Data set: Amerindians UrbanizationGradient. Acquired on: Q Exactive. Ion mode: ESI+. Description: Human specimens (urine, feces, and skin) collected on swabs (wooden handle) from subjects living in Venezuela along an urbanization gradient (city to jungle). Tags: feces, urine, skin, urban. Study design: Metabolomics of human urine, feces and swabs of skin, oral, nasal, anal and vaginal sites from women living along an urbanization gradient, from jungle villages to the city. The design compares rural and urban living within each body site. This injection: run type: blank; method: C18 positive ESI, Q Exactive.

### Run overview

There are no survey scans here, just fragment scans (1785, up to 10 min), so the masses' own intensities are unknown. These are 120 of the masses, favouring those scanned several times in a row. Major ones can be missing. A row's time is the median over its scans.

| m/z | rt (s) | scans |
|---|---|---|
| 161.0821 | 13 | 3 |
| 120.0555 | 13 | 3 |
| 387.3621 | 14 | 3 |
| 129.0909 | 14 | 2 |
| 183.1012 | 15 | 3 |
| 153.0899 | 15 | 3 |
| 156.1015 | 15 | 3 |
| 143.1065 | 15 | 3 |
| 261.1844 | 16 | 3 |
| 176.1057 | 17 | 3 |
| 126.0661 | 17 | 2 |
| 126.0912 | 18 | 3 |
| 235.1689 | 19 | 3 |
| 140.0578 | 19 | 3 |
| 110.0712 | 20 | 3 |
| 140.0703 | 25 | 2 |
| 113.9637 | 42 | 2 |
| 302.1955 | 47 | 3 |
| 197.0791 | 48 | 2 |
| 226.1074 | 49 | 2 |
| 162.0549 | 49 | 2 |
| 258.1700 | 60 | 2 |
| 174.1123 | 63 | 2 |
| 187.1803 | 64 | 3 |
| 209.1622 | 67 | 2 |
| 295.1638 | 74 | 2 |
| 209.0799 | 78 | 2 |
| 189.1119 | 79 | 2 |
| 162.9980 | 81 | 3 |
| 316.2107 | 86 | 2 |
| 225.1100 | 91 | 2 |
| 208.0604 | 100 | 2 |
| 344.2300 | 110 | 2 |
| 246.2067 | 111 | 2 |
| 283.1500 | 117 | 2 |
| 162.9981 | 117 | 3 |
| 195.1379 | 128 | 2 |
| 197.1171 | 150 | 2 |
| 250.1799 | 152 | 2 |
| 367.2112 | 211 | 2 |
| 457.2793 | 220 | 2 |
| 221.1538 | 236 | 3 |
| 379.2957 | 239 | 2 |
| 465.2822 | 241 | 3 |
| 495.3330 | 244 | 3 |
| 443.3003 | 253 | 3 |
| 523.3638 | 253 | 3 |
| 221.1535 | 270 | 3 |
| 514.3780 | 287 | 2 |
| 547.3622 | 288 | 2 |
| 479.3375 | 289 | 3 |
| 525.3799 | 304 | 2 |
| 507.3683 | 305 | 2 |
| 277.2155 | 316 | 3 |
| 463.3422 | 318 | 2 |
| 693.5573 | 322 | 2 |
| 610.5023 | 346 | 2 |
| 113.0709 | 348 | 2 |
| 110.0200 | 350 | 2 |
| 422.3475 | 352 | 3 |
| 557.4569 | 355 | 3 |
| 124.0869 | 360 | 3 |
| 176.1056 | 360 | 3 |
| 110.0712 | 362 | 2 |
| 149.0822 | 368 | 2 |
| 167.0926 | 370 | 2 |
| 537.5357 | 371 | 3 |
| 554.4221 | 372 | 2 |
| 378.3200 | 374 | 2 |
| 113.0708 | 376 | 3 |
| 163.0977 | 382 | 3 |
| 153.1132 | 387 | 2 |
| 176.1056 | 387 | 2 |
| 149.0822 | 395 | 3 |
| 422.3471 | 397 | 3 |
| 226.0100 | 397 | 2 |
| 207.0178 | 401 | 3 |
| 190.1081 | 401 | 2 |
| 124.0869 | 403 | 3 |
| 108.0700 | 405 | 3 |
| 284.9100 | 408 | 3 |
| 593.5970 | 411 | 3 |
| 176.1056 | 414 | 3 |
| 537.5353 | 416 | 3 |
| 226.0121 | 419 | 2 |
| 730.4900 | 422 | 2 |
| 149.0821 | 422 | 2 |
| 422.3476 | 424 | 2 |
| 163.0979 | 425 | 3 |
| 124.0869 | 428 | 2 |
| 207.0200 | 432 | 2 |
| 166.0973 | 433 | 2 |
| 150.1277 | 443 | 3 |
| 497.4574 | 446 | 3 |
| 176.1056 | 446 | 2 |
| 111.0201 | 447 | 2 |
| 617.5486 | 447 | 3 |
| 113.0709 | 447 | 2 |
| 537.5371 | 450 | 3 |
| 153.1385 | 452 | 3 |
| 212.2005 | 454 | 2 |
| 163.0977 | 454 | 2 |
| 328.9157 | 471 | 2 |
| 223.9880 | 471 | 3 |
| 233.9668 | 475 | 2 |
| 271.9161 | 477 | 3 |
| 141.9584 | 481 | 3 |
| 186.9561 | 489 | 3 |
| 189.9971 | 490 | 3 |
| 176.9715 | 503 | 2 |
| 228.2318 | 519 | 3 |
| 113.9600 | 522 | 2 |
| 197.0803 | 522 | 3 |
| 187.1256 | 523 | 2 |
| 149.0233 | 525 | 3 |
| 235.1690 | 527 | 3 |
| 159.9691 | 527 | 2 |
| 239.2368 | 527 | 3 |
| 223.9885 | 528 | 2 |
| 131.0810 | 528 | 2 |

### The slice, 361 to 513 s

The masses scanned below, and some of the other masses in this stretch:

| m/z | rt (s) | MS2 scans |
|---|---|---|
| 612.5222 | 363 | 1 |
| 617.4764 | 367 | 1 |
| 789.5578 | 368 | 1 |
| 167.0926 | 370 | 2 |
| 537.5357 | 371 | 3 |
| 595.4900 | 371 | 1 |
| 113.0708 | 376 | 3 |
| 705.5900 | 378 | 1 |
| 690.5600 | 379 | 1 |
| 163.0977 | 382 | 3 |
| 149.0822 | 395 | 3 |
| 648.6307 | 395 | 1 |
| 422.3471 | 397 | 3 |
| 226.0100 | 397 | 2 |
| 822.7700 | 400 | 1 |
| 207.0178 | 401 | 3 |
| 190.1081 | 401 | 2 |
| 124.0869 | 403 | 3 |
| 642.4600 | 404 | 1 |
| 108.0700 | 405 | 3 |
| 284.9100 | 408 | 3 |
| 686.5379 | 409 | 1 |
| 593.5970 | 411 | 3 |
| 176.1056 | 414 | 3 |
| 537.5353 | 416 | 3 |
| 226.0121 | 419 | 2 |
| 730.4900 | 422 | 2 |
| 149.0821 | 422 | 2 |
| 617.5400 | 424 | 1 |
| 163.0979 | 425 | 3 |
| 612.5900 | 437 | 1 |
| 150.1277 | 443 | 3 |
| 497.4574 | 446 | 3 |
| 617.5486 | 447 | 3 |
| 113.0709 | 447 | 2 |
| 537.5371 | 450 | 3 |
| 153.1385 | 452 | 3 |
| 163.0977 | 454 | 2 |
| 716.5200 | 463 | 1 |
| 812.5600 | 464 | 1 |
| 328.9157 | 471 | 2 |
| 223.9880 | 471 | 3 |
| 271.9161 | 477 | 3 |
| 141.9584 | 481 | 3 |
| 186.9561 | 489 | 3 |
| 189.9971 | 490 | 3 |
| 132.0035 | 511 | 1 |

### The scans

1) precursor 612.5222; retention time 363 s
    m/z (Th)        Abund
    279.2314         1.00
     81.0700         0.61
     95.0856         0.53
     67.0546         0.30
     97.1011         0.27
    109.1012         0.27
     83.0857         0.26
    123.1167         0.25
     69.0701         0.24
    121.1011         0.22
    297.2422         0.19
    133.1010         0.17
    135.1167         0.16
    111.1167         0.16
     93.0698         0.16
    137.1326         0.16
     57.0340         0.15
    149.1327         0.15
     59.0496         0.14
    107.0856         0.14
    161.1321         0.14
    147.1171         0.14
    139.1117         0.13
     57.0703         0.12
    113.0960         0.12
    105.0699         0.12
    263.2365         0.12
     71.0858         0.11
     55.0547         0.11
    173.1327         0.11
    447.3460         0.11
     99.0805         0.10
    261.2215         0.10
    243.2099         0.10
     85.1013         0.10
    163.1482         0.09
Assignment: Likely the lipid FA 36:3;O4 (C36H66O6, [M+NH4]+). Confidence 0.80.
Peak assignments: 297.2422: C18H33O3+ | 279.2314: C18H31O2+ | 263.2365: C18H31O+ | 261.2215: C18H29O+ | 243.2099: C18H27+ | 173.1327: C13H17+ | 163.1482: C12H19+ | 161.1321: C12H17+ | 149.1327: C11H17+ | 147.1171: C11H15+ | 139.1117: C9H15O+ | 137.1326: C10H17+ | 135.1167: C10H15+ | 133.1010: C10H13+ | 123.1167: C9H15+ | 121.1011: C9H13+ | 113.0960: C7H13O+ | 111.1167: C8H15+ | 109.1012: C8H13+ | 107.0856: C8H11+ | 105.0699: C8H9+ | 99.0805: C6H11O+ | 97.1011: C7H13+ | 95.0856: C7H11+ | 93.0698: C7H9+ | 85.1013: C6H13+ | 83.0857: C6H11+ | 81.0700: C6H9+ | 71.0858: C5H11+ | 69.0701: C5H9+ | 67.0546: C5H7+ | 59.0496: C3H7O+ | 57.0703: C4H9+ | 57.0340: C3H5O+ | 55.0547: C4H7+

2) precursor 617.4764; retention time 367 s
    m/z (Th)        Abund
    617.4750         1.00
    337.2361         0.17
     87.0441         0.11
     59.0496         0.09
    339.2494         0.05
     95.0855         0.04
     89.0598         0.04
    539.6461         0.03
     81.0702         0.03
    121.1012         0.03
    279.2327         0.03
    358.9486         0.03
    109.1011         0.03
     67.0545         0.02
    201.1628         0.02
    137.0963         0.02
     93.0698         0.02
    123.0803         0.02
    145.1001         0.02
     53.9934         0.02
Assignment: Comes out with scan 1, and together they fit one molecule, C36H66O6, as [M+NH4]+ there and [M+Na]+ here. Without that clue: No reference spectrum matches. Candidate ion formulas, none certain: C38H65O6+ 0.55. The first would be C38H64O6 as [M+H]+. If C38H65O6+: fragment formulas: 337.2361 C20H33O4+, 279.2327 C18H31O2+, 201.1628 C15H21+, 137.0963 C9H13O+, 123.0803 C8H11O+, 121.1012 C9H13+, 109.1011 C8H13+, 95.0855 C7H11+, 93.0698 C7H9+, 87.0441 C4H7O2+, 81.0702 C6H9+, 67.0545 C5H7+, 59.0496 C3H7O+.

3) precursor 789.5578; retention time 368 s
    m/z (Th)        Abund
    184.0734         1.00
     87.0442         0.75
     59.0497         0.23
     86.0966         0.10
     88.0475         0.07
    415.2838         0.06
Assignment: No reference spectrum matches. No confident formula. Low-mass fragments fit 87.0442 C4H7O2+, 86.0966 C5H12N+, 59.0497 C3H7O+.

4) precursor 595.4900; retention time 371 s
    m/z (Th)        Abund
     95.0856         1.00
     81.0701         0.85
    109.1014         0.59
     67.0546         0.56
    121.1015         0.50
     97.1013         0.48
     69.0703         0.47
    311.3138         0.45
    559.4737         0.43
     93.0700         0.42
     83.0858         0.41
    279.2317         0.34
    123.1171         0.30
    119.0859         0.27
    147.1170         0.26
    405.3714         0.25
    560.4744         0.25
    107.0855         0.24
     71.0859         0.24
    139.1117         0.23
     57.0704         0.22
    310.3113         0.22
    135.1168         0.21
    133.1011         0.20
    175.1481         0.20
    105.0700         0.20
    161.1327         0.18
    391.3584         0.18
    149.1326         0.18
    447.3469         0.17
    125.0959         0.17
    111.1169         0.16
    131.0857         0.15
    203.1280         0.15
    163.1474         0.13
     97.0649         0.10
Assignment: Best ion formula, uncertain: C36H67O6+.
Peak assignments: 559.4737: C36H63O4+ (2 H2O lost) | 405.3714: C27H49O2+ | 391.3584: C26H47O2+ | 279.2317: C18H31O2+ | 203.1280: C10H19O4+ | 175.1481: C13H19+ | 163.1474: C12H19+ | 161.1327: C12H17+ | 149.1326: C11H17+ | 147.1170: C11H15+ | 139.1117: C9H15O+ | 135.1168: C10H15+ | 133.1011: C10H13+ | 131.0857: C10H11+ | 125.0959: C8H13O+ | 123.1171: C9H15+ | 121.1015: C9H13+ | 119.0859: C9H11+ | 111.1169: C8H15+ | 109.1014: C8H13+ | 107.0855: C8H11+ | 105.0700: C8H9+ | 97.1013: C7H13+ | 97.0649: C6H9O+ | 95.0856: C7H11+ | 93.0700: C7H9+ | 83.0858: C6H11+ | 81.0701: C6H9+ | 71.0859: C5H11+ | 69.0703: C5H9+ | 67.0546: C5H7+ | 57.0704: C4H9+

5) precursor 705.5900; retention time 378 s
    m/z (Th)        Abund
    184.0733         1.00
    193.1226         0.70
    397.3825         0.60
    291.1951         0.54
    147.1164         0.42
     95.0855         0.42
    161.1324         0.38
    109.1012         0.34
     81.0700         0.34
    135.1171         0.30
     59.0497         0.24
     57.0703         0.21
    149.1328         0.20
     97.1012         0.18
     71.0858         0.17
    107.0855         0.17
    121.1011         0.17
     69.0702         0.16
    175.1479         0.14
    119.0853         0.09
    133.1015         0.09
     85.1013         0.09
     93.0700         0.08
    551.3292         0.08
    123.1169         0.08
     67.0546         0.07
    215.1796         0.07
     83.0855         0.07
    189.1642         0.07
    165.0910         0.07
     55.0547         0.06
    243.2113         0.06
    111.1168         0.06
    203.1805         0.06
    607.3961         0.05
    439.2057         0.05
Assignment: sphingomyelin; SM 34:0;O2; C39H81N2O6P; [M+H]+.
Peak assignments: 291.1951: C18H27O3+ | 243.2113: C18H27+ | 215.1796: C16H23+ | 203.1805: C15H23+ | 193.1226: C12H17O2+ | 189.1642: C14H21+ | 184.0733: C5H15NO4P+ | 175.1479: C13H19+ | 165.0910: C10H13O2+ | 161.1324: C12H17+ | 149.1328: C11H17+ | 147.1164: C11H15+ | 135.1171: C10H15+ | 133.1015: C10H13+ | 123.1169: C9H15+ | 121.1011: C9H13+ | 119.0853: C9H11+ | 111.1168: C8H15+ | 109.1012: C8H13+ | 107.0855: C8H11+ | 97.1012: C7H13+ | 95.0855: C7H11+ | 93.0700: C7H9+ | 85.1013: C6H13+ | 83.0855: C6H11+ | 81.0700: C6H9+ | 71.0858: C5H11+ | 69.0702: C5H9+ | 67.0546: C5H7+ | 59.0497: C3H7O+ | 57.0703: C4H9+ | 55.0547: C4H7+

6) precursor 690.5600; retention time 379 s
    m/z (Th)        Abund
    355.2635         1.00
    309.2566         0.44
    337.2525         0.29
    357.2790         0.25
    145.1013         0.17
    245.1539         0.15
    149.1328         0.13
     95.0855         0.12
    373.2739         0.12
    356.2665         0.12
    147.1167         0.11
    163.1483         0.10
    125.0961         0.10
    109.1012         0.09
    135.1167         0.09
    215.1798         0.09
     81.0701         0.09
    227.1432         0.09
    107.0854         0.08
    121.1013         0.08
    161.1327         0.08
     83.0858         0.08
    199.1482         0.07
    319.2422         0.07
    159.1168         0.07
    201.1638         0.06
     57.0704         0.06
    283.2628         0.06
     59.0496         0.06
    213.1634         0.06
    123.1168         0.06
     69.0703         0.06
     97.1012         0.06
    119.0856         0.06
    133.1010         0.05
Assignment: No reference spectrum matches. No confident formula. Low-mass fragments fit 163.1483 C12H19+, 161.1327 C12H17+, 159.1168 C12H15+, 149.1328 C11H17+, 147.1167 C11H15+, 145.1013 C11H13+, 135.1167 C10H15+, 133.1010 C10H13+, 123.1168 C9H15+, 121.1013 C9H13+, 119.0856 C9H11+, 109.1012 C8H13+, 107.0854 C8H11+, 97.1012 C7H13+, 95.0855 C7H11+, 83.0858 C6H11+, 81.0701 C6H9+, 69.0703 C5H9+, 59.0496 C3H7O+, 57.0704 C4H9+.

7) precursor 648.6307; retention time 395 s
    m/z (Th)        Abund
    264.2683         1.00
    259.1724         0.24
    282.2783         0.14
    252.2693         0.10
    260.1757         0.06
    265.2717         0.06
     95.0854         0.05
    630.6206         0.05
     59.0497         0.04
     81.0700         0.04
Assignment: Fragments are those of a ceramide. Mass fits Cer 18:1;O2/24:1, C42H81NO3, as [M+H]+.
Peak assignments: 630.6206: C42H80NO2+ (H2O lost) | 282.2783: C18H36NO+ | 264.2683: C18H34N+ | 252.2693: C17H34N+ | 95.0854: C7H11+ | 81.0700: C6H9+ | 59.0497: C3H7O+

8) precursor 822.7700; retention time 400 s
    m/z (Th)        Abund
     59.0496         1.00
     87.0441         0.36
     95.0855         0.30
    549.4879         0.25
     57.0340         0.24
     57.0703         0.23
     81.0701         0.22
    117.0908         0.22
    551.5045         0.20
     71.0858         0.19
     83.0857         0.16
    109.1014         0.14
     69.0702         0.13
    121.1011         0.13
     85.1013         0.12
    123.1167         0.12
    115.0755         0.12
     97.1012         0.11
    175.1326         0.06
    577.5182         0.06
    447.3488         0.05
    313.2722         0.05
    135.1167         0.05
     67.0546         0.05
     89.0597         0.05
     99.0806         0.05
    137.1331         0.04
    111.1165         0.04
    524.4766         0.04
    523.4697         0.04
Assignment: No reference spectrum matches. No confident formula. Low-mass fragments fit 135.1167 C10H15+, 123.1167 C9H15+, 121.1011 C9H13+, 109.1014 C8H13+, 97.1012 C7H13+, 95.0855 C7H11+, 87.0441 C4H7O2+, 85.1013 C6H13+, 83.0857 C6H11+, 81.0701 C6H9+, 71.0858 C5H11+, 69.0702 C5H9+, 67.0546 C5H7+, 59.0496 C3H7O+, 57.0703 C4H9+, 57.0340 C3H5O+.

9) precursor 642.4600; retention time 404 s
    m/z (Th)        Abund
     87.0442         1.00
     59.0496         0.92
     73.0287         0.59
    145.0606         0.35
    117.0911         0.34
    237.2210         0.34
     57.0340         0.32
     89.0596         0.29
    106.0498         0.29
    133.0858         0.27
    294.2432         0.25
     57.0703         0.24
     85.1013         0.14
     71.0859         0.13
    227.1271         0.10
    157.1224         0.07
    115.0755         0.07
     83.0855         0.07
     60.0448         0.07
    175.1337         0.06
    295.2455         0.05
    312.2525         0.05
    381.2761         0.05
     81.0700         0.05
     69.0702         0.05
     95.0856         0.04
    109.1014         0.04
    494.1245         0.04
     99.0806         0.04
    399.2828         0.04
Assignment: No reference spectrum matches. Candidate ion formulas, none certain: C35H64NO9+ 0.12. Low-mass fragments fit 145.0606 C5H9N2O3+, 106.0498 C3H8NO3+, 89.0596 C4H9O2+, 87.0442 C4H7O2+, 85.1013 C6H13+, 83.0855 C6H11+, 73.0287 C3H5O2+, 71.0859 C5H11+, 60.0448 C2H6NO+, 59.0496 C3H7O+, 57.0703 C4H9+, 57.0340 C3H5O+. Commonly read as 89.0596 (polyethylene glycol unit), though other structures fit.

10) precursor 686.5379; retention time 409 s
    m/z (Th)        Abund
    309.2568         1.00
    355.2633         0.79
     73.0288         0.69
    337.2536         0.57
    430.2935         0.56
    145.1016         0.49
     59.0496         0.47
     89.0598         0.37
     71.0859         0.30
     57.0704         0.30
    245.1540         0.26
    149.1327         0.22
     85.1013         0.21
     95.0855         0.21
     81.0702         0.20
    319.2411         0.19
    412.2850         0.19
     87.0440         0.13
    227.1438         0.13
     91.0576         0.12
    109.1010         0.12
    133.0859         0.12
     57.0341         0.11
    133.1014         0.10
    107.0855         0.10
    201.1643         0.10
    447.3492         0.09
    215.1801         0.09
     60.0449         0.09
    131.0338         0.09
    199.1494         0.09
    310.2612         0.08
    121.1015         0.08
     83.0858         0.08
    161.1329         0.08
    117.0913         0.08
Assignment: Likely formula C42H71NO6 ([M+H]+, ion C42H72NO6+). Confidence 0.96. Class: Steroids and steroid derivatives.
Peak assignments: 447.3492: C28H47O4+ | 430.2935: C26H40NO4+ | 412.2850: C26H38NO3+ | 355.2633: C24H35O2+ | 337.2536: C24H33O+ | 319.2411: C24H31+ | 309.2568: C23H33+ | 245.1540: C16H21O2+ | 227.1438: C16H19O+ | 215.1801: C16H23+ | 201.1643: C15H21+ | 199.1494: C15H19+ | 161.1329: C12H17+ | 149.1327: C11H17+ | 145.1016: C11H13+ | 133.1014: C10H13+ | 131.0338: C5H7O4+ | 121.1015: C9H13+ | 117.0913: C6H13O2+ | 109.1010: C8H13+ | 107.0855: C8H11+ | 95.0855: C7H11+ | 87.0440: C4H7O2+ | 85.1013: C6H13+ | 83.0858: C6H11+ | 81.0702: C6H9+ | 73.0288: C3H5O2+ | 71.0859: C5H11+ | 60.0449: C2H6NO+ | 59.0496: C3H7O+ | 57.0704: C4H9+ | 57.0341: C3H5O+
Possible structures for C42H71NO6 [M+H]+ (probability): CCCCCCCCCCCCCCCC(=O)OC1CCC2(C)C(CCC3C2CC(=O)C2(C)C(C(C)CCC(=O)NCC(=O)O)CCC32)C1 (in silico) (17%) | not listed (83%)

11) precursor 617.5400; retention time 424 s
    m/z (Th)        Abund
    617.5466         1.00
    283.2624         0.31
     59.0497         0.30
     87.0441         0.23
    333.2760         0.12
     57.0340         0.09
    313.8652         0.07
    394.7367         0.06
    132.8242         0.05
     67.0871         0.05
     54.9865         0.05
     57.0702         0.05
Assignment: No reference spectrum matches. No confident formula. Low-mass fragments fit 87.0441 C4H7O2+, 59.0497 C3H7O+, 57.0702 C4H9+, 57.0340 C3H5O+.

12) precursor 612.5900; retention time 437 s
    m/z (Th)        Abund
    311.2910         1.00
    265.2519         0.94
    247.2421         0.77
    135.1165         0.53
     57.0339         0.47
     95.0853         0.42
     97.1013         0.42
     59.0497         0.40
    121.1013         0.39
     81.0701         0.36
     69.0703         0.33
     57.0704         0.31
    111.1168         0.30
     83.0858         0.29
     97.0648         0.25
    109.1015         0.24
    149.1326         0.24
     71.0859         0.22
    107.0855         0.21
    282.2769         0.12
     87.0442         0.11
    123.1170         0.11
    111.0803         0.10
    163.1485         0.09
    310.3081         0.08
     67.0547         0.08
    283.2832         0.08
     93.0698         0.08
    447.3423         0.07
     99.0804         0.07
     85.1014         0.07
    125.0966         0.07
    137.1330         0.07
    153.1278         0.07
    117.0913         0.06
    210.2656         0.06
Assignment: Likely formula C38H74O4 ([M+NH4]+, ion C38H78NO4+). Confidence 0.97.
Peak assignments: 265.2519: C18H33O+ | 247.2421: C18H31+ | 163.1485: C12H19+ | 153.1278: C10H17O+ | 149.1326: C11H17+ | 137.1330: C10H17+ | 135.1165: C10H15+ | 125.0966: C8H13O+ | 123.1170: C9H15+ | 121.1013: C9H13+ | 117.0913: C6H13O2+ | 111.1168: C8H15+ | 111.0803: C7H11O+ | 109.1015: C8H13+ | 107.0855: C8H11+ | 99.0804: C6H11O+ | 97.1013: C7H13+ | 97.0648: C6H9O+ | 95.0853: C7H11+ | 93.0698: C7H9+ | 87.0442: C4H7O2+ | 85.1014: C6H13+ | 83.0858: C6H11+ | 81.0701: C6H9+ | 71.0859: C5H11+ | 69.0703: C5H9+ | 67.0547: C5H7+ | 59.0497: C3H7O+ | 57.0704: C4H9+ | 57.0339: C3H5O+

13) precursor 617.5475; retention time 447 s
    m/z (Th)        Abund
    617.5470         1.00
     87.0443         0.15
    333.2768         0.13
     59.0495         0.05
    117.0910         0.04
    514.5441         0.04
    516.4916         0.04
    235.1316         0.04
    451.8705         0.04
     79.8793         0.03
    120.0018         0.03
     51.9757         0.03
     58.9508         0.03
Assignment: Likely formula C38H74O4 ([M+Na]+, ion C38H74NaO4+). Another ion of the same compound would help confirm this. Confidence 0.88.
Peak assignments: 617.5470: precursor | 516.4916: C35H64O2+• | 333.2768: C20H38NaO2+ | 117.0910: C6H13O2+ | 87.0443: C4H7O2+ | 59.0495: C3H7O+

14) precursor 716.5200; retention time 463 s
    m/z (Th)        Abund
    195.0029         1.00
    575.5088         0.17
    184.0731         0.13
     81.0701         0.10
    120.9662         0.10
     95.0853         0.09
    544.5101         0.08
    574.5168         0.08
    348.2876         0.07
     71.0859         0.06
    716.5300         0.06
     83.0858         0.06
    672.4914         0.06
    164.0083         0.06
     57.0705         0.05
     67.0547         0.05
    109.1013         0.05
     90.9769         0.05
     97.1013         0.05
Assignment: The ion is C39H75NO8P+. This scan alone may not settle the call.

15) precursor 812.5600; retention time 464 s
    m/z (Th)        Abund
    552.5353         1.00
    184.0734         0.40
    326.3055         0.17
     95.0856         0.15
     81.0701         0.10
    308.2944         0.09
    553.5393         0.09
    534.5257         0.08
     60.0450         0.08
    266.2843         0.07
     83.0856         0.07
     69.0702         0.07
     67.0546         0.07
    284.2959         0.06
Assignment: Likely formula C41H82NO12P ([M+H]+, ion C41H83NO12P+). Confidence 0.96.
Peak assignments: 552.5353: C35H70NO3+ | 534.5257: C35H68NO2+ | 326.3055: C20H40NO2+ | 308.2944: C20H38NO+ | 284.2959: C18H38NO+ | 266.2843: C18H36N+ | 184.0734: C5H15NO4P+ | 95.0856: C7H11+ | 83.0856: C6H11+ | 81.0701: C6H9+ | 69.0702: C5H9+ | 67.0546: C5H7+ | 60.0450: C2H6NO+

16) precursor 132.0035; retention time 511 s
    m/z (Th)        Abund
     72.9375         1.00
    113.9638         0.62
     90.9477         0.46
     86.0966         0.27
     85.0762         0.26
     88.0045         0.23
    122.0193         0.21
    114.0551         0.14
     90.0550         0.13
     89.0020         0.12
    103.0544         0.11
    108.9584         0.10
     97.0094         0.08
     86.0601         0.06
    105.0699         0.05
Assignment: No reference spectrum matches. No confident formula.

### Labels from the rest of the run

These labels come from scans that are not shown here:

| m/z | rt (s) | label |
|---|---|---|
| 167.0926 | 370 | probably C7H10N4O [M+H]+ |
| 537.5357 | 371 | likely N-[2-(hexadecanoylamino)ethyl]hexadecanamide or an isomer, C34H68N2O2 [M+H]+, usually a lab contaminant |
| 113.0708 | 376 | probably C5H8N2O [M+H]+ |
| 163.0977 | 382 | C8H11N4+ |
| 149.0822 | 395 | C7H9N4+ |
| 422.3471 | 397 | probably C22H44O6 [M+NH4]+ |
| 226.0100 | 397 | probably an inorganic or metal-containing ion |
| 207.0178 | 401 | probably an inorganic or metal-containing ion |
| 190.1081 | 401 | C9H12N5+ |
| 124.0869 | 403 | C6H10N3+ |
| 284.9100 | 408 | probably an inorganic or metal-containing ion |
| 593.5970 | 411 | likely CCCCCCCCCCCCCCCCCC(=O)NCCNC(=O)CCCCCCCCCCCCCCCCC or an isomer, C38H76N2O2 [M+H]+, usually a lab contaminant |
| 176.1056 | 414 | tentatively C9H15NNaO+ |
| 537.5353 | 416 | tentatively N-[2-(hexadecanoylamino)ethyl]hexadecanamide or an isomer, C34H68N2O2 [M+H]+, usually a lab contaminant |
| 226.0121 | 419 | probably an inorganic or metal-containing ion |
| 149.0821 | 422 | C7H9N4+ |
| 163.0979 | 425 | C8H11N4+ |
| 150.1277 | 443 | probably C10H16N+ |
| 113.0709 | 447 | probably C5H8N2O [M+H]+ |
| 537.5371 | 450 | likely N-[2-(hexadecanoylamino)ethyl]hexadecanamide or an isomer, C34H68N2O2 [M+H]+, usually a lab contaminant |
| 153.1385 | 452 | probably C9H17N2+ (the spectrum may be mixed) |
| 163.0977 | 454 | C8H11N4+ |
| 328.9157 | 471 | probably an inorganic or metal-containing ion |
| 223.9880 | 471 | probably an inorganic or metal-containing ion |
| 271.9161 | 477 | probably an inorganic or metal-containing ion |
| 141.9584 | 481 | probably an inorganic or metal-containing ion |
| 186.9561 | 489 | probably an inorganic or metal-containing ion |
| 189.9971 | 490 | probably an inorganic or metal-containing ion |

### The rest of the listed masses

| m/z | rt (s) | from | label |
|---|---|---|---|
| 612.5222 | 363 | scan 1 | likely FA 36:3;O4, C36H66O6 [M+NH4]+ |
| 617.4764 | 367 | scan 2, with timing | probably [M+Na]+ of the molecule that gives 612.5222 (likely FA 36:3;O4) |
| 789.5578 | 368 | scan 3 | unknown |
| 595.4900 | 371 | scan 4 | tentatively C36H67O6+ |
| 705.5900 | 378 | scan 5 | SM 34:0;O2, C39H81N2O6P [M+H]+ |
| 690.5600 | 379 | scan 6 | unknown |
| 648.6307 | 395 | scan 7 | Cer 18:1;O2/24:1, C42H81NO3 [M+H]+ |
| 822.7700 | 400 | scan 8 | unknown |
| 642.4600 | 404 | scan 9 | unknown |
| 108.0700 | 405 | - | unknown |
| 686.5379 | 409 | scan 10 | probably C42H71NO6 [M+H]+ |
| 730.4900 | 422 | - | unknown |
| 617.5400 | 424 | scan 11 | unknown |
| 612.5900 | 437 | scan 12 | probably C38H74O4 [M+NH4]+ |
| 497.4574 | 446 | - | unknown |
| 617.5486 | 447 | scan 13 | probably C38H74O4 [M+Na]+ |
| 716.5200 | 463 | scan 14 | probably C39H75NO8P+ |
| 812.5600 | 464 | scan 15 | probably C41H82NO12P [M+H]+ |
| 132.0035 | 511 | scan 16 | unknown |

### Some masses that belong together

- At 363 s, 2 masses probably come from one molecule, likely FA 36:3;O4 (C36H66O6): 612.5222 [M+NH4]+ and 617.4764 [M+Na]+.